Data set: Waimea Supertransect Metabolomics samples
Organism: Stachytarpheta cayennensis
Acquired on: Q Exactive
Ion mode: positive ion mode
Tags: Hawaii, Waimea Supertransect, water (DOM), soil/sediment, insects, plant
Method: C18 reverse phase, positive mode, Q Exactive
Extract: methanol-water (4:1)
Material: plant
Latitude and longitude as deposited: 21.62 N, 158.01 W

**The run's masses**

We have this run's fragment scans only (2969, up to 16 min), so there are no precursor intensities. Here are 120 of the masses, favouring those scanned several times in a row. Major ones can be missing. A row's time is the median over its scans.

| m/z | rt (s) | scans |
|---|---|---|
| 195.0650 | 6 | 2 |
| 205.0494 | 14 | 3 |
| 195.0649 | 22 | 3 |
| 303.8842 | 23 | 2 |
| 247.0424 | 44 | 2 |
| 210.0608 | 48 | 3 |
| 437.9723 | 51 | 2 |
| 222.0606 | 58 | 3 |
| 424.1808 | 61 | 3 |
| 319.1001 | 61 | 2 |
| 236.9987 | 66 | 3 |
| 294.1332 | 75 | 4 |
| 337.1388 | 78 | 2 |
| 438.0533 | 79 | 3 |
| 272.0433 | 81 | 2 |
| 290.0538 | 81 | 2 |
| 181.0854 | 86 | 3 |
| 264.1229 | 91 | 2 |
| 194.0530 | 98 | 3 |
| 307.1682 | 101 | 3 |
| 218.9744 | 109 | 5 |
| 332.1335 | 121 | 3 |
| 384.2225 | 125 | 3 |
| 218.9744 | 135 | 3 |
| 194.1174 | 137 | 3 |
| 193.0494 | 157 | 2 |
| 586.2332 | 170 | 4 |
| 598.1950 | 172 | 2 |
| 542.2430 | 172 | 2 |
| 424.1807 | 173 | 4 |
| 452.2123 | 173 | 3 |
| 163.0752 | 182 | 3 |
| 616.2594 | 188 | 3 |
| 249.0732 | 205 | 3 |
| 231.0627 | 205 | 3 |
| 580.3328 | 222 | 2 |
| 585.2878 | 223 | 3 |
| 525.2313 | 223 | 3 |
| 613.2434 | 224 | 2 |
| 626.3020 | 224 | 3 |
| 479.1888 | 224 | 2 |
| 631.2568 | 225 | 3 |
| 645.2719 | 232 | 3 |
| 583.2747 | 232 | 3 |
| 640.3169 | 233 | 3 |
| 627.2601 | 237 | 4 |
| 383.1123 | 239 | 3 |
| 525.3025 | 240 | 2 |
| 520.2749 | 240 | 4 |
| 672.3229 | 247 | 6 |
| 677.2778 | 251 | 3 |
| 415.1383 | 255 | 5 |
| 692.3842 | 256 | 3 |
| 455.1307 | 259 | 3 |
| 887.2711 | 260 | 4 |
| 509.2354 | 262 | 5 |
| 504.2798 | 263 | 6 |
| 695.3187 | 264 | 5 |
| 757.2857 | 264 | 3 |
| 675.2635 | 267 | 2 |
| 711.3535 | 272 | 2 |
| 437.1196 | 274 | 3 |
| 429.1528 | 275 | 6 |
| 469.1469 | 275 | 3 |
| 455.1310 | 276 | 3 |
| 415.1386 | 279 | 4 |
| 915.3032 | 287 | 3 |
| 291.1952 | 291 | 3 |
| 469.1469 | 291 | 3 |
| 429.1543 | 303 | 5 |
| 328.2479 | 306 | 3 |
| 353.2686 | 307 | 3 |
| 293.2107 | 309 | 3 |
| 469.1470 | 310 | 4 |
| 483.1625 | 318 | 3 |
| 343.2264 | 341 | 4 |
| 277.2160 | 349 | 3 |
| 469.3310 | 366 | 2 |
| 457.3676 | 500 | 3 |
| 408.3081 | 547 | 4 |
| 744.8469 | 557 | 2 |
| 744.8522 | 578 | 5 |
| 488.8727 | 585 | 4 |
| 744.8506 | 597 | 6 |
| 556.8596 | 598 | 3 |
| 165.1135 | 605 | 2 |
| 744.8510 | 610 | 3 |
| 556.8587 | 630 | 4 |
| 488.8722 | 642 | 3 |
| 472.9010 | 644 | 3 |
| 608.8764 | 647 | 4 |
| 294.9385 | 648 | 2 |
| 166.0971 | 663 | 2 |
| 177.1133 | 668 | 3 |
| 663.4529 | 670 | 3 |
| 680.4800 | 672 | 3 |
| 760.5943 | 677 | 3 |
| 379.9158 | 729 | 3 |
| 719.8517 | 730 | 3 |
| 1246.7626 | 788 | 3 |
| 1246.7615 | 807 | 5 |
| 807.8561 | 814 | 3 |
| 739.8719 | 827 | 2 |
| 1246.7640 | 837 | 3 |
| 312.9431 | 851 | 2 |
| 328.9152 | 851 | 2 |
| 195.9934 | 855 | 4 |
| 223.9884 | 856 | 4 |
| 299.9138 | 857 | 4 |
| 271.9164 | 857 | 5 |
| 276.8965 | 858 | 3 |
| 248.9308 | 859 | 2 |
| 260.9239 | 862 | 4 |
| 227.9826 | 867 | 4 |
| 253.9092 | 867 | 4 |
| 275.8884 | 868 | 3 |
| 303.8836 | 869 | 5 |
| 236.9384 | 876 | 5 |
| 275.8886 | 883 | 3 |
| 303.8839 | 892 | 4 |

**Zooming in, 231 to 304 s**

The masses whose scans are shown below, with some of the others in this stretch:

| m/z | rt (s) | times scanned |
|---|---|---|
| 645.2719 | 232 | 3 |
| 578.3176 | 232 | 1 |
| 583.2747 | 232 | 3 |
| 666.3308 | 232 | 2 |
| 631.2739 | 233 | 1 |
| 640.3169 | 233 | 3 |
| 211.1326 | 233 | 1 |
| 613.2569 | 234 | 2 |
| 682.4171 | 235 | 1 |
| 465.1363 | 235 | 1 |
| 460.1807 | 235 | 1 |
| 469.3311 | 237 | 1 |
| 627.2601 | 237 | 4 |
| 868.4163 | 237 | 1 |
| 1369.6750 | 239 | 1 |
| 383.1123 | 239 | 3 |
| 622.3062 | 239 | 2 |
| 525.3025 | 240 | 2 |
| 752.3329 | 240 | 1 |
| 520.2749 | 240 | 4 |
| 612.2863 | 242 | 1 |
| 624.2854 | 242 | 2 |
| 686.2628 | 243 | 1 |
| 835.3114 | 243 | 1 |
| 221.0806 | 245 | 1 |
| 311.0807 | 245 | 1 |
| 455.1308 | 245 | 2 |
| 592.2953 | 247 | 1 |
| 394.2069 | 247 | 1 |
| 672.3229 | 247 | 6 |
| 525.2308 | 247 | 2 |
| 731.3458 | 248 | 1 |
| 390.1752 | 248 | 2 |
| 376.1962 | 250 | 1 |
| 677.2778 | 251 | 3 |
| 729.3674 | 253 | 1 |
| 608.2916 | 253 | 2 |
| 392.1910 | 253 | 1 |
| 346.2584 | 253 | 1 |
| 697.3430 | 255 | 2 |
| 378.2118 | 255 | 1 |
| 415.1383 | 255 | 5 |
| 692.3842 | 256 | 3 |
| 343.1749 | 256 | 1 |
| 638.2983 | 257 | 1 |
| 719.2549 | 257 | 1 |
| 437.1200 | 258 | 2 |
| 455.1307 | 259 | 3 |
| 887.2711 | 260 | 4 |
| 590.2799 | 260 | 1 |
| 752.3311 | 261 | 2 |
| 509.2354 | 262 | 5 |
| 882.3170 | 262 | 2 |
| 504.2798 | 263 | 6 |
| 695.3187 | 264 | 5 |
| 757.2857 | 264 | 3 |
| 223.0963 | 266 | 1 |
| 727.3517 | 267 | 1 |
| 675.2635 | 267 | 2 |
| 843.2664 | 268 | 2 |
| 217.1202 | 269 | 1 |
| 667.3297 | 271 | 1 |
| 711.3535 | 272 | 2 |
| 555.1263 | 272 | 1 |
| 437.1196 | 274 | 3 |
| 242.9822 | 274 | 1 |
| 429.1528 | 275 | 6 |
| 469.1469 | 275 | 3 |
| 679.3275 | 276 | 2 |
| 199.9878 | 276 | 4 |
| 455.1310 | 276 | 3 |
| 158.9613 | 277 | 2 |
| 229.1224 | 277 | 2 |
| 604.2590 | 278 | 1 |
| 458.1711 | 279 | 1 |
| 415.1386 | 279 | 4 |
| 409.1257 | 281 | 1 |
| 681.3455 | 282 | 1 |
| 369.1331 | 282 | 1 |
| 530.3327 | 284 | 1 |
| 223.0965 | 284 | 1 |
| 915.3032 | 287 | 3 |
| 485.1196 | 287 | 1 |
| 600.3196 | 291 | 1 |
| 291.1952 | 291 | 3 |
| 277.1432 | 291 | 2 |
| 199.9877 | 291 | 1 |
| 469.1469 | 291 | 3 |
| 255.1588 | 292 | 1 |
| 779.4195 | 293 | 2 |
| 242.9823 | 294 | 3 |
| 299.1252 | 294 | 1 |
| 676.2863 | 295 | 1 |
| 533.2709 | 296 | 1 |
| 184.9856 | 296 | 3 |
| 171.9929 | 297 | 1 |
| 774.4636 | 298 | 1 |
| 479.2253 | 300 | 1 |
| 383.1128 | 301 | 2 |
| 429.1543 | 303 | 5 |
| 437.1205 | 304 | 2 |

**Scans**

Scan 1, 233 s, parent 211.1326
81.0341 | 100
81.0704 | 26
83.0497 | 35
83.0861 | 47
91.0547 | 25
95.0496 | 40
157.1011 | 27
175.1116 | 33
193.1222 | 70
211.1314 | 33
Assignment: The ion is C12H19O3+. Confidence 1.00.
Peak assignments: 81.0341 C5H5O+ | 81.0704 C6H9+ | 83.0497 C5H7O+ | 83.0861 C6H11+ | 91.0547 C7H7+ | 95.0496 C6H7O+ | 157.1011 C12H13+ | 175.1116 C12H15O+ | 193.1222 C12H17O2+ | 211.1314 C12H19O3+ precursor

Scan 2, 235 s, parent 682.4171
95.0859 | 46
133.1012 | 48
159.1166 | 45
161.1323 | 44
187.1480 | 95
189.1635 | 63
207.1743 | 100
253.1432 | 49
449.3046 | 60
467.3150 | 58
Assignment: Level 3: related to the [M+NH4]+ ion of Pedunculoside, CC1CCC2(C(=O)OC3OC(CO)C(O)C(O)C3O)CCC3(C)C(=CCC4C5(C)CCC(O)C(C)(CO)C5CCC43C)C2C1(C)O, with +O -H2 (+13.9793 Da). So [M+NH4]+ of C36H56O11. The formula is firmer than the structure.
Peak assignments: 95.0859 C7H11+ | 133.1012 C10H13+ | 159.1166 C12H15+ | 161.1323 C12H17+ | 187.1480 C14H19+ | 189.1635 C14H21+ | 207.1743 C14H23O+

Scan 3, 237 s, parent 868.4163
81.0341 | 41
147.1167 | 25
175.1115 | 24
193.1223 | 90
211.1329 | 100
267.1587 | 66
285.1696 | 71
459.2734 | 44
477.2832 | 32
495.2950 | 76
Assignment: Small ions: 147.1167 C11H15+. No formula scored well. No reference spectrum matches.

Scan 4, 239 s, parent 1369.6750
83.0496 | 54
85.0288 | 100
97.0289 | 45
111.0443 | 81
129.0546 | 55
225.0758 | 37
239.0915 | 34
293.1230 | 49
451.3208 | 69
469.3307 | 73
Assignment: Small ions: 129.0546 C6H9O3+, 111.0443 C6H7O2+, 97.0289 C5H5O2+, 85.0288 C4H5O2+, 83.0496 C5H7O+. No formula scored well. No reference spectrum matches.

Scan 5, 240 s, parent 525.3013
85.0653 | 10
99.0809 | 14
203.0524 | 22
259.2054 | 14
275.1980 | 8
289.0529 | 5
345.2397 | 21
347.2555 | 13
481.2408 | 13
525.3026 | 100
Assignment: C26H46NaO9+; most likely C26H46O9 as [M+Na]+. No structure assigned. This scan alone may not settle the call. Confidence 0.74.
Peak assignments: 85.0653 C5H9O+ | 99.0809 C6H11O+ | 203.0524 C6H12NaO6+ | 259.2054 C18H27O+ | 275.1980 C16H28NaO2+ | 289.0529 C9H14NaO9+ | 345.2397 C20H34NaO3+ | 347.2555 C20H36NaO3+ | 481.2408 C23H38NaO9+ | 525.3026 C26H46NaO9+ precursor

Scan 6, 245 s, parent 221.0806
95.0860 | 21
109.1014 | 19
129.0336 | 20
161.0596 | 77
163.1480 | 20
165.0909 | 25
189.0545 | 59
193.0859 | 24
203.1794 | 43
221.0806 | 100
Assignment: C12H13O4+; most likely C12H12O4 as [M+H]+. No structure assigned. Confidence 0.71.
Chance of each structure for C12H12O4 [M+H]+: dimethyl cubane-1,4-dicarboxylate, COC(=O)C12C3C4C1C1C2C3C41C(=O)OC (36%) | dimethyl cubane-1,2-dicarboxylate, COC(=O)C12C3C4C5C3C1(C(=O)OC)C5C42 (8%) | 3,4-dimethoxy-2-phenyl-2H-furan-5-one, COC1=C(OC)C(c2ccccc2)OC1=O (4%) | none of these (52%)
Peak assignments: 129.0336 C9H5O+ | 161.0596 C10H9O2+ | 165.0909 C10H13O2+ | 189.0545 C11H9O3+ | 193.0859 C11H13O3+ | 221.0806 C12H13O4+ precursor

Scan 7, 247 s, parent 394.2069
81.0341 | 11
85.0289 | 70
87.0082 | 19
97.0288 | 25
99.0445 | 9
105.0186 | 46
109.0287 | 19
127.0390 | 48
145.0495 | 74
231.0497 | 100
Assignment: C17H32NO9+; most likely C17H28O9 as [M+NH4]+. No structure assigned. Confidence 0.99.
Peak assignments: 81.0341 C5H5O+ | 85.0289 C4H5O2+ | 87.0082 C3H3O3+ | 97.0288 C5H5O2+ | 99.0445 C5H7O2+ | 105.0186 C3H5O4+ | 109.0287 C6H5O2+ | 127.0390 C6H7O3+ | 145.0495 C6H9O4+

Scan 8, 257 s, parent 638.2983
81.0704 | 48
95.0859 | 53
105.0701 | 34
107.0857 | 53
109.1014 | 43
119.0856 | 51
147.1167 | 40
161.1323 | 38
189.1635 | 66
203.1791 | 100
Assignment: C28H48NO15+; most likely C28H44O15 as [M+NH4]+. No structure assigned. Confidence 0.74.
Peak assignments: 81.0704 C6H9+ | 95.0859 C7H11+ | 105.0701 C8H9+ | 107.0857 C8H11+ | 109.1014 C8H13+ | 119.0856 C9H11+ | 147.1167 C11H15+ | 161.1323 C12H17+ | 189.1635 C14H21+ | 203.1791 C15H23+

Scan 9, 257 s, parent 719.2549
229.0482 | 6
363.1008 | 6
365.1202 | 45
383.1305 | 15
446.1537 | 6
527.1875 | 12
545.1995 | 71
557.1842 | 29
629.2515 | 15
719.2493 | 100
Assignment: C33H44NaO16+; most likely C33H44O16 as [M+Na]+. No structure assigned. Confidence 0.84.
Peak assignments: 229.0482 C11H10NaO4+ | 363.1008 C25H15O3+ | 365.1202 C16H22NaO8+ | 383.1305 C16H24NaO9+ | 545.1995 C26H34NaO11+ | 557.1842 C23H34NaO14+ | 719.2493 C33H44NaO16+ precursor

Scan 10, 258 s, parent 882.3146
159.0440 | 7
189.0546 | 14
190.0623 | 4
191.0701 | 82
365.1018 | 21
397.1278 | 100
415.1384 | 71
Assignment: Tentative composition C44H52NO18+. This ion alone may not settle the call. Confidence 0.52.
Peak assignments: 159.0440 C10H7O2+ | 189.0546 C11H9O3+ | 191.0701 C11H11O3+ | 365.1018 C21H17O6+ | 397.1278 C22H21O7+ | 415.1384 C22H23O8+

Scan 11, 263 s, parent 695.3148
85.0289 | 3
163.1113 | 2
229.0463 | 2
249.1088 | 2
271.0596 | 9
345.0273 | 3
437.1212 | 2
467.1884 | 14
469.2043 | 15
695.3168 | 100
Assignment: Small ions: 85.0289 C4H5O2+. No formula scored well. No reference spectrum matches.

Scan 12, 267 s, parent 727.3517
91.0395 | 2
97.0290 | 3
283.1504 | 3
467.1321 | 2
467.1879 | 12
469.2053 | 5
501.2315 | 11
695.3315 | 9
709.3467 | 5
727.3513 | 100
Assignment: Small ions: 97.0290 C5H5O2+, 91.0395 C3H7O3+. No formula scored well. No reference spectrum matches.

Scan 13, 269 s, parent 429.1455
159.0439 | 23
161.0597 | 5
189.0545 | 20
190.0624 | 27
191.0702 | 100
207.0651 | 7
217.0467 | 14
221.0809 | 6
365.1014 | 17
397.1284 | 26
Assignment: Tentative formulas, best first: C15H30N2O8PS+ 0.57. Assuming C15H30N2O8PS+: peaks explained: 221.0809 C12H13O4+, 207.0651 C11H11O4+, 191.0702 C11H11O3+, 190.0624 C7H13NO3P+, 189.0545 C11H9O3+, 161.0597 C10H9O2+, 159.0439 C10H7O2+. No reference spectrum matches.

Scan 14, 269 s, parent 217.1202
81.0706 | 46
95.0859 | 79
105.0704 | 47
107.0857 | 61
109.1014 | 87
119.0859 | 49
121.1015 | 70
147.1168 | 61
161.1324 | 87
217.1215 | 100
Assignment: Small ions: 161.1324 C12H17+, 147.1168 C11H15+, 121.1015 C9H13+, 119.0859 C9H11+, 109.1014 C8H13+, 107.0857 C8H11+, 105.0704 C8H9+, 95.0859 C7H11+. No formula scored well. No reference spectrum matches.

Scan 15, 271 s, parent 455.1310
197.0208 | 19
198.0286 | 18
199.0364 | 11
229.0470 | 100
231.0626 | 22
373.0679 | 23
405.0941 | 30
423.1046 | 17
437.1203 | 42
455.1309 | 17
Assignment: Tentative composition C22H24NaO9+. Confidence 0.66.
Peak assignments: 197.0208 C10H6NaO3+ | 198.0286 C10H7NaO3+• | 199.0364 C10H8NaO3+ | 229.0470 C11H10NaO4+ | 231.0626 C11H12NaO4+ | 423.1046 C21H20NaO8+ | 437.1203 C22H22NaO8+ | 455.1309 C22H24NaO9+ precursor

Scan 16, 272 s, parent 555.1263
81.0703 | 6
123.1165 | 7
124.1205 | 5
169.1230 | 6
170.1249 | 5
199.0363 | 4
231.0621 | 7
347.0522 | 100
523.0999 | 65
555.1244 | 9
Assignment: Precursor loses CH4O to 523.0999. Small ions: 169.1230 C10H17O2+, 123.1165 C9H15+, 81.0703 C6H9+. No formula scored well. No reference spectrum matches.

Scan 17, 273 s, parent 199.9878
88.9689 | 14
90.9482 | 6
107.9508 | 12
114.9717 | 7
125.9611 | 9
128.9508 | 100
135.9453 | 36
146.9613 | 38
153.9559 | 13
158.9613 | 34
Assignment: Likely inorganic or metal-containing ion. Confidence 0.80.

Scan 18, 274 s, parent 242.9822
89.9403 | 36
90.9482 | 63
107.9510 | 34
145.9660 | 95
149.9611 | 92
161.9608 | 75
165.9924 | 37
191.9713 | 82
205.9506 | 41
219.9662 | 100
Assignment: Likely inorganic or metal-containing ion. Confidence 0.80.

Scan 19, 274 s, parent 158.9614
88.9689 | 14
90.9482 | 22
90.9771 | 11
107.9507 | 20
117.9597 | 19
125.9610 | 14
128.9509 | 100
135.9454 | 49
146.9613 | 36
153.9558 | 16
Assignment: Likely salt cluster ion. Confidence 0.80.

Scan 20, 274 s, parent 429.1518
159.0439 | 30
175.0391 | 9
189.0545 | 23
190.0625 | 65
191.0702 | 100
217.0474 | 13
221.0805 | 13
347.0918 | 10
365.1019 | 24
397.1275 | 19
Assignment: Tentative composition C21H26NaO8+. This ion alone may not settle the call. Confidence 0.73.
Peak assignments: 159.0439 C10H7O2+ | 175.0391 C10H7O3+ | 189.0545 C11H9O3+ | 190.0625 C11H10O3+• | 191.0702 C11H11O3+ | 217.0474 C10H10NaO4+ | 221.0805 C12H13O4+

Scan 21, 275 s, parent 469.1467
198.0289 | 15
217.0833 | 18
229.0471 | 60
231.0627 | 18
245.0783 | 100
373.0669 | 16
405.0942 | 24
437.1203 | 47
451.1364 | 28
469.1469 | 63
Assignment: Tentative composition C23H26NaO9+. May be an in-source fragment. Confidence 0.75.
Peak assignments: 198.0289 C10H7NaO3+• | 217.0833 C11H14NaO3+ | 229.0471 C11H10NaO4+ | 231.0627 C11H12NaO4+ | 245.0783 C12H14NaO4+ | 437.1203 C22H22NaO8+ | 451.1364 C23H24NaO8+ | 469.1469 C23H26NaO9+ precursor

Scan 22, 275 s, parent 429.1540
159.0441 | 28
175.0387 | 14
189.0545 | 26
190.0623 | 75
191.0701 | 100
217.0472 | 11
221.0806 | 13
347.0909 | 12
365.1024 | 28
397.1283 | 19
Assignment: C23H25O8+; most likely C23H24O8 as [M+H]+. No structure assigned. Confidence 0.87.
Chance of each structure for C23H24O8 [M+H]+: COC(=O)C=Cc1ccc(OCOc2ccc(C=CC(=O)OC)cc2OC)c(OC)c1 (18%) | COC(=O)C=Cc1cc(OC)c2c(c1)C(C(=O)OC)C(c1ccc(OC)c(OC)c1)O2 (7%) | none of these (75%)
Peak assignments: 159.0441 C10H7O2+ | 175.0387 C10H7O3+ | 189.0545 C11H9O3+ | 190.0623 C11H10O3+• | 191.0701 C11H11O3+ | 221.0806 C12H13O4+ | 347.0909 C21H15O5+ | 365.1024 C21H17O6+ | 397.1283 C22H21O7+

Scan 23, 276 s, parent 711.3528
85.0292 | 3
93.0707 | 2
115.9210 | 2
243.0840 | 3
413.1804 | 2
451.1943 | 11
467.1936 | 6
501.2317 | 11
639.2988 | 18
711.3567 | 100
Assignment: Tentative composition C34H56NaO14+. This ion alone may not settle the call. Confidence 0.54.
Peak assignments: 85.0292 C4H5O2+ | 93.0707 C7H9+ | 243.0840 C9H16NaO6+ | 413.1804 C20H29O9+ | 451.1943 C21H32NaO9+ | 501.2317 C22H38NaO11+ | 639.2988 C30H48NaO13+ | 711.3567 C34H56NaO14+ precursor

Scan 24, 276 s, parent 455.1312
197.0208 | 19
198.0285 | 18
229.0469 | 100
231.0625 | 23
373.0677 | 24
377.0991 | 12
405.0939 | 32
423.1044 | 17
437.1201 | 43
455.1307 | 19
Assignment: Tentative composition C22H24NaO9+. Confidence 0.66.
Peak assignments: 197.0208 C10H6NaO3+ | 198.0285 C10H7NaO3+• | 229.0469 C11H10NaO4+ | 231.0625 C11H12NaO4+ | 377.0991 C20H18NaO6+ | 423.1044 C21H20NaO8+ | 437.1201 C22H22NaO8+ | 455.1307 C22H24NaO9+ precursor

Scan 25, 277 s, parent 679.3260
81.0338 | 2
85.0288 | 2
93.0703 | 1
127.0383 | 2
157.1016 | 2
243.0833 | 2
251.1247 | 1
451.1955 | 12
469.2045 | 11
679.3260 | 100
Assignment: Small ions: 157.1016 C12H13+, 93.0703 C7H9+, 85.0288 C4H5O2+, 81.0338 C5H5O+. No formula scored well. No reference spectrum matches.

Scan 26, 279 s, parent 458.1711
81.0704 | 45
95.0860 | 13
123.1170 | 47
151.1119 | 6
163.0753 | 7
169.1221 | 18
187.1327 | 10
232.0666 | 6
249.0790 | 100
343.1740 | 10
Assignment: Small ions: 169.1221 C10H17O2+, 151.1119 C10H15O+, 123.1170 C9H15+, 95.0860 C7H11+, 81.0704 C6H9+. No formula scored well. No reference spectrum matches.

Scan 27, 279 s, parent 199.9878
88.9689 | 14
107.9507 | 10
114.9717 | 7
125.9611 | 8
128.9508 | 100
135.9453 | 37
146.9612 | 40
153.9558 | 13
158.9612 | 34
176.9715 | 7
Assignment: Likely inorganic or metal-containing ion. Confidence 0.80.

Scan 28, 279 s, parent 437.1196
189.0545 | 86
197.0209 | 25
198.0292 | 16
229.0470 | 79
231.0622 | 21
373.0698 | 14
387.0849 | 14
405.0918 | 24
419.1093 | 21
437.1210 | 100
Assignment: C22H22NaO8+; most likely C22H22O8 as [M+Na]+. No structure assigned. Confidence 0.88.
Peak assignments: 189.0545 C11H9O3+ | 197.0209 C10H6NaO3+ | 198.0292 C10H7NaO3+• | 229.0470 C11H10NaO4+ | 231.0622 C11H12NaO4+ | 419.1093 C22H20NaO7+ | 437.1210 C22H22NaO8+ precursor

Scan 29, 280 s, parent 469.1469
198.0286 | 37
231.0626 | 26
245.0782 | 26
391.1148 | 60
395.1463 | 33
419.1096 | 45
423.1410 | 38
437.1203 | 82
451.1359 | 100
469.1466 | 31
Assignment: Tentative composition C23H26NaO9+. May be an in-source fragment. Confidence 0.79.
Peak assignments: 198.0286 C10H7NaO3+• | 231.0626 C11H12NaO4+ | 245.0782 C12H14NaO4+ | 391.1148 C21H20NaO6+ | 395.1463 C21H24NaO6+ | 423.1410 C22H24NaO7+ | 437.1203 C22H22NaO8+ | 451.1359 C23H24NaO8+ | 469.1466 C23H26NaO9+ precursor

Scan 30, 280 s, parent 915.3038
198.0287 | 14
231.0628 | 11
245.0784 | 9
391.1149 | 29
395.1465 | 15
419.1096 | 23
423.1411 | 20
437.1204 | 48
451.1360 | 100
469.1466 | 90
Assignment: Tentative composition C46H52NaO18+. Confidence 0.80.
Peak assignments: 198.0287 C10H7NaO3+• | 231.0628 C11H12NaO4+ | 245.0784 C12H14NaO4+ | 391.1149 C21H20NaO6+ | 395.1465 C21H24NaO6+ | 419.1096 C22H20NaO7+ | 423.1411 C22H24NaO7+ | 437.1204 C22H22NaO8+ | 451.1360 C23H24NaO8+ | 469.1466 C23H26NaO9+

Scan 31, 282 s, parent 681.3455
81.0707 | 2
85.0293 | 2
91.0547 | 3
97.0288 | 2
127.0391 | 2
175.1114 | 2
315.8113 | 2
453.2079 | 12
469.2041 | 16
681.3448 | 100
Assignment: Tentative composition C33H54NaO13+. Confidence 0.55.
Peak assignments: 81.0707 C6H9+ | 85.0293 C4H5O2+ | 91.0547 C7H7+ | 97.0288 C5H5O2+ | 127.0391 C6H7O3+ | 175.1114 C12H15O+ | 469.2041 C21H34NaO10+ | 681.3448 C33H54NaO13+ precursor

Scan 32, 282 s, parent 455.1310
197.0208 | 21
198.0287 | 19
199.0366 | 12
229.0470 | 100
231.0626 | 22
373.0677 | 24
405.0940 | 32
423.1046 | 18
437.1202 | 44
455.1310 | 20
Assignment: Tentative composition C22H24NaO9+. Confidence 0.66.
Peak assignments: 197.0208 C10H6NaO3+ | 198.0287 C10H7NaO3+• | 199.0366 C10H8NaO3+ | 229.0470 C11H10NaO4+ | 231.0626 C11H12NaO4+ | 423.1046 C21H20NaO8+ | 437.1202 C22H22NaO8+ | 455.1310 C22H24NaO9+ precursor

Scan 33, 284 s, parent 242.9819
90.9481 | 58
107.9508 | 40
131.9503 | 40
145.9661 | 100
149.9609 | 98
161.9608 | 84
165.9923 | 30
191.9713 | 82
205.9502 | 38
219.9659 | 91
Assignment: Likely inorganic or metal-containing ion. Confidence 0.80.

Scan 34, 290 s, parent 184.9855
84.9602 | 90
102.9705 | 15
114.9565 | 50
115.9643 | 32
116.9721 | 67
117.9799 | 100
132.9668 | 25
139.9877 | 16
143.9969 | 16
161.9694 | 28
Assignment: Likely inorganic or metal-containing ion. Confidence 0.80.

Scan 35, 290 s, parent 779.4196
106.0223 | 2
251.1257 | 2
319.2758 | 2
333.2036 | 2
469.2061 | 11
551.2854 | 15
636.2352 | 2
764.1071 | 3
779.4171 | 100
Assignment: Tentative composition C39H64NaO14+. This scan alone may not settle the call. Confidence 0.70.
Peak assignments: 251.1257 C12H20NaO4+ | 333.2036 C18H30NaO4+ | 551.2854 C29H43O10+ | 779.4171 C39H64NaO14+ precursor

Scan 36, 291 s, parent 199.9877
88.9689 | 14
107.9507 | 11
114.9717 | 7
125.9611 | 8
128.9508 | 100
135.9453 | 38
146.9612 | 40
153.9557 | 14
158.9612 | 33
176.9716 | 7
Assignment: Likely inorganic or metal-containing ion. Confidence 0.80.

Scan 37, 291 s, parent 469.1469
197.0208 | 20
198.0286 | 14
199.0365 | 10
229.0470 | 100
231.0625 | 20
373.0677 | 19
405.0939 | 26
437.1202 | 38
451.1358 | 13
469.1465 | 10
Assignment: Tentative composition C23H26NaO9+. May be an in-source fragment. Confidence 0.78.
Peak assignments: 197.0208 C10H6NaO3+ | 198.0286 C10H7NaO3+• | 199.0365 C10H8NaO3+ | 229.0470 C11H10NaO4+ | 231.0625 C11H12NaO4+ | 437.1202 C22H22NaO8+ | 451.1358 C23H24NaO8+ | 469.1465 C23H26NaO9+ precursor

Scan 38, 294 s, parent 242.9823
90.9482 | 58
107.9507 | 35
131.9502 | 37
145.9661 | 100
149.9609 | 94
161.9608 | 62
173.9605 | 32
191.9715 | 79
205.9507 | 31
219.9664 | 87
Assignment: Likely inorganic or metal-containing ion. Confidence 0.80.

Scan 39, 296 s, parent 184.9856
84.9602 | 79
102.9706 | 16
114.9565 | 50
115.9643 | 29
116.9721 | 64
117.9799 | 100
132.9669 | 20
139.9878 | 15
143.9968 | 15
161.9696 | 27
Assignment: Likely inorganic or metal-containing ion. Confidence 0.80.

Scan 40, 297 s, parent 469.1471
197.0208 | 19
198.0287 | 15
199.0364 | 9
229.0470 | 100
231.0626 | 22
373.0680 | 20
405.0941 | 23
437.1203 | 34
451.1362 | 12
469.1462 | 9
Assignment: Precursor loses H2O to 451.1362. Tentative formulas, best first: C23H26NaO9+ 0.60. The first would be C23H26O9 as [M+Na]+. Assuming C23H26NaO9+: fragments: 451.1362 C23H24NaO8+, 437.1203 C22H22NaO8+, 231.0626 C11H12NaO4+, 229.0470 C11H10NaO4+, 199.0364 C10H8NaO3+, 197.0208 C10H6NaO3+. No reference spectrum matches.

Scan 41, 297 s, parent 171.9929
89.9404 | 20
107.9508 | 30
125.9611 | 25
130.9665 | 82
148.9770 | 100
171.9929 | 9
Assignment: Likely inorganic or metal-containing ion. Confidence 0.80.

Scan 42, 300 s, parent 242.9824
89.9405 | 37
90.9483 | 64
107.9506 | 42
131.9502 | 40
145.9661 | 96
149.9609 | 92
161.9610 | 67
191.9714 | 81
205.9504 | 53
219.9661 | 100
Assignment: Likely inorganic or metal-containing ion. Confidence 0.80.

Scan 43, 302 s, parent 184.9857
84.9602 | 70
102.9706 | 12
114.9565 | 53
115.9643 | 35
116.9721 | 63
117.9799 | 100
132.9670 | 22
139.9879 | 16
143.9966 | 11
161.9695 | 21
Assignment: Likely inorganic or metal-containing ion. Confidence 0.80.

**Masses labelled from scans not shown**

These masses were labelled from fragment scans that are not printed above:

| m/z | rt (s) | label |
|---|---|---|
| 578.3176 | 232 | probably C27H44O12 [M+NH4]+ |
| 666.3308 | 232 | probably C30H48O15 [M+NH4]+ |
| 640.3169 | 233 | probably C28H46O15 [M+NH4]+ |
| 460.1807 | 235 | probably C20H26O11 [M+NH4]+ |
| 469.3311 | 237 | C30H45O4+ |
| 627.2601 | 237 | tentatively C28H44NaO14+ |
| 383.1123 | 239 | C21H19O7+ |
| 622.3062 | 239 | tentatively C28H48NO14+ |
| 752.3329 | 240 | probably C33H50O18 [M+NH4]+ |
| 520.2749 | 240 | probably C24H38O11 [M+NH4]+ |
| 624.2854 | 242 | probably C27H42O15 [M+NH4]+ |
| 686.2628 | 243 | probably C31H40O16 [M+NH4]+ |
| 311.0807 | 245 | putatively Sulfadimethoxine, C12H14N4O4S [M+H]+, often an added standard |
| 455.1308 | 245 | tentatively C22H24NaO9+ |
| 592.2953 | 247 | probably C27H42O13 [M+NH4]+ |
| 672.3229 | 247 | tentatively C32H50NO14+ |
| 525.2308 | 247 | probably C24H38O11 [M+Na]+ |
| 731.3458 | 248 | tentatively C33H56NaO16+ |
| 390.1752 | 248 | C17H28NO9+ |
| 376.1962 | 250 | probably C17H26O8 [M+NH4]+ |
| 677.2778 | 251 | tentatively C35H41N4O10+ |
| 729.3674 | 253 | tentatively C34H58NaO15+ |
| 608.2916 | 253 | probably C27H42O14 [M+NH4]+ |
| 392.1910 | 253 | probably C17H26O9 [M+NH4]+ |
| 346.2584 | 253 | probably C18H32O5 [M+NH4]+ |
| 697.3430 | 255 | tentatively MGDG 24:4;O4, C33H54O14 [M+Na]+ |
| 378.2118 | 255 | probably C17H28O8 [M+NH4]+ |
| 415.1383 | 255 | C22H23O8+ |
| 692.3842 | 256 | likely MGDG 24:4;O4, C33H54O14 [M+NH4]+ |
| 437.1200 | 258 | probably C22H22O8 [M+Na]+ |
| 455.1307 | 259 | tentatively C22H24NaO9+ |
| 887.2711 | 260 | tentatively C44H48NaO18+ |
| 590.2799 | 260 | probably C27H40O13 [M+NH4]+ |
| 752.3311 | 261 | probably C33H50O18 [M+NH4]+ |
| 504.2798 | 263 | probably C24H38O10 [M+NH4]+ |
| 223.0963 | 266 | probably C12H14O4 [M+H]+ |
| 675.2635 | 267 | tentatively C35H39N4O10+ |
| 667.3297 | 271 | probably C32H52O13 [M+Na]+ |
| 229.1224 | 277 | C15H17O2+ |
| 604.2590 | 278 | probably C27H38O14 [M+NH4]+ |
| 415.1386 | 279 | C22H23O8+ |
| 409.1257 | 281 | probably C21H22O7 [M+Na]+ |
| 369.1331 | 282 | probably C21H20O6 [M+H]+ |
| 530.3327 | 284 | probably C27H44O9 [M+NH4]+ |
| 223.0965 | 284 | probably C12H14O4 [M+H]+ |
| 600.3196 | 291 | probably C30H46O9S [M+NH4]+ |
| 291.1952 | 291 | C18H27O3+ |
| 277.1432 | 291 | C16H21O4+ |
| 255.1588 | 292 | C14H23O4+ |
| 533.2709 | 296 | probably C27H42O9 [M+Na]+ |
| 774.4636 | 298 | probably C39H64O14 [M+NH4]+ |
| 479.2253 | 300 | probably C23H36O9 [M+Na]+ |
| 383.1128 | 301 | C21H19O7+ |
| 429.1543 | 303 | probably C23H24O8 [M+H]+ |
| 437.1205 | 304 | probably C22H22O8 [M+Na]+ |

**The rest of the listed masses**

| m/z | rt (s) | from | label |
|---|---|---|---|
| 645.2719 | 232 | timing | probably [M+Na]+ of the molecule that gives 640.3169 (C28H46O15) |
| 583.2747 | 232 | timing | probably [M+Na]+ of the molecule that gives 578.3176 (C27H44O12) |
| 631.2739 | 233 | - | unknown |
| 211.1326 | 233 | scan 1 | C12H19O3+ |
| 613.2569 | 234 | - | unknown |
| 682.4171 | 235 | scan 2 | probably C36H56O11 [M+NH4]+ |
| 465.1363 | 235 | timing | probably [M+Na]+ of the molecule that gives 460.1807 (C20H26O11) |
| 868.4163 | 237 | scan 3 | unknown |
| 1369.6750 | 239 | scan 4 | unknown |
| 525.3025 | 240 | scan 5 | probably C26H46O9 [M+Na]+ |
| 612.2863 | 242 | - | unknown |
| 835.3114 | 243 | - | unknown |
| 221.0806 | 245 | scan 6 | probably C12H12O4 [M+H]+ |
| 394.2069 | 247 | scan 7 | probably C17H28O9 [M+NH4]+ |
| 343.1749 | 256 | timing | probably [M+H-H2O]+ of the molecule that gives 378.2118 (C17H28O8) |
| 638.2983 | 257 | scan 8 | probably C28H44O15 [M+NH4]+ |
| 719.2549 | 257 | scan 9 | probably C33H44O16 [M+Na]+ |
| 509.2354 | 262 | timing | probably [M+Na]+ of the molecule that gives 504.2798 (C24H38O10) |
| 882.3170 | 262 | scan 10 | tentatively C44H52NO18+ |
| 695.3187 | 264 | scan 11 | unknown |
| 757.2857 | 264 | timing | probably [M+Na]+ of the molecule that gives 752.3311 (C33H50O18) |
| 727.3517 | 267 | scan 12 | unknown |
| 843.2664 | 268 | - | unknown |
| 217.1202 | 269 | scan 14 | unknown |
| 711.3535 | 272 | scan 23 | tentatively C34H56NaO14+ |
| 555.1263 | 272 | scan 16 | unknown |
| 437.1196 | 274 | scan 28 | probably C22H22O8 [M+Na]+ |
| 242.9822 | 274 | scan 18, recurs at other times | probably an inorganic or metal-containing ion (perhaps background, or a peak's tail) |
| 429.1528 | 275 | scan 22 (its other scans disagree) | probably C23H24O8 [M+H]+ |
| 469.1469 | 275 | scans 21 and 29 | tentatively C23H26NaO9+ |
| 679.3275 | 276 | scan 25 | unknown |
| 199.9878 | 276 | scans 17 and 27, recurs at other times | probably an inorganic or metal-containing ion (perhaps background, or a peak's tail) |
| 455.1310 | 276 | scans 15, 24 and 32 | tentatively C22H24NaO9+ |
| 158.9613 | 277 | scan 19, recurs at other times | probably a salt cluster ion (perhaps background, or a peak's tail) |
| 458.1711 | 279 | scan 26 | unknown |
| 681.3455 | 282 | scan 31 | tentatively C33H54NaO13+ |
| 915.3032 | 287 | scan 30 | tentatively C46H52NaO18+ |
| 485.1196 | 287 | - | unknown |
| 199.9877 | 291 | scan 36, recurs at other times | probably an inorganic or metal-containing ion (perhaps background, or a peak's tail) |
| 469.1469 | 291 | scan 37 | tentatively C23H26NaO9+ |
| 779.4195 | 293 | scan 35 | tentatively C39H64NaO14+ |
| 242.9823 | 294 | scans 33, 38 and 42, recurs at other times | probably an inorganic or metal-containing ion (perhaps background, or a peak's tail) |
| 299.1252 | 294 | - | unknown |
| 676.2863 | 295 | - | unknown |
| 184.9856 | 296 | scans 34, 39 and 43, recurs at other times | probably an inorganic or metal-containing ion (perhaps background, or a peak's tail) |
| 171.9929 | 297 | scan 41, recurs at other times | probably an inorganic or metal-containing ion (perhaps background, or a peak's tail) |

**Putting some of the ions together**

- At 232 s, 2 masses probably come from one molecule, C27H44O12: 578.3176 [M+NH4]+ and 583.2747 [M+Na]+.
- At 233 s, 2 masses probably come from one molecule, C28H46O15: 640.3169 [M+NH4]+ and 645.2719 [M+Na]+.
- At 235 s, 2 masses probably come from one molecule, C20H26O11: 460.1807 [M+NH4]+ and 465.1363 [M+Na]+.
- At 255 s, 2 masses probably come from one molecule, C17H28O8: 378.2118 [M+NH4]+ and 343.1749 [M+H-H2O]+.
- At 261 s, 2 masses probably come from one molecule, C33H50O18: 752.3311 [M+NH4]+ and 757.2857 [M+Na]+.
- At 263 s, 2 masses probably come from one molecule, C24H38O10: 504.2798 [M+NH4]+ and 509.2354 [M+Na]+.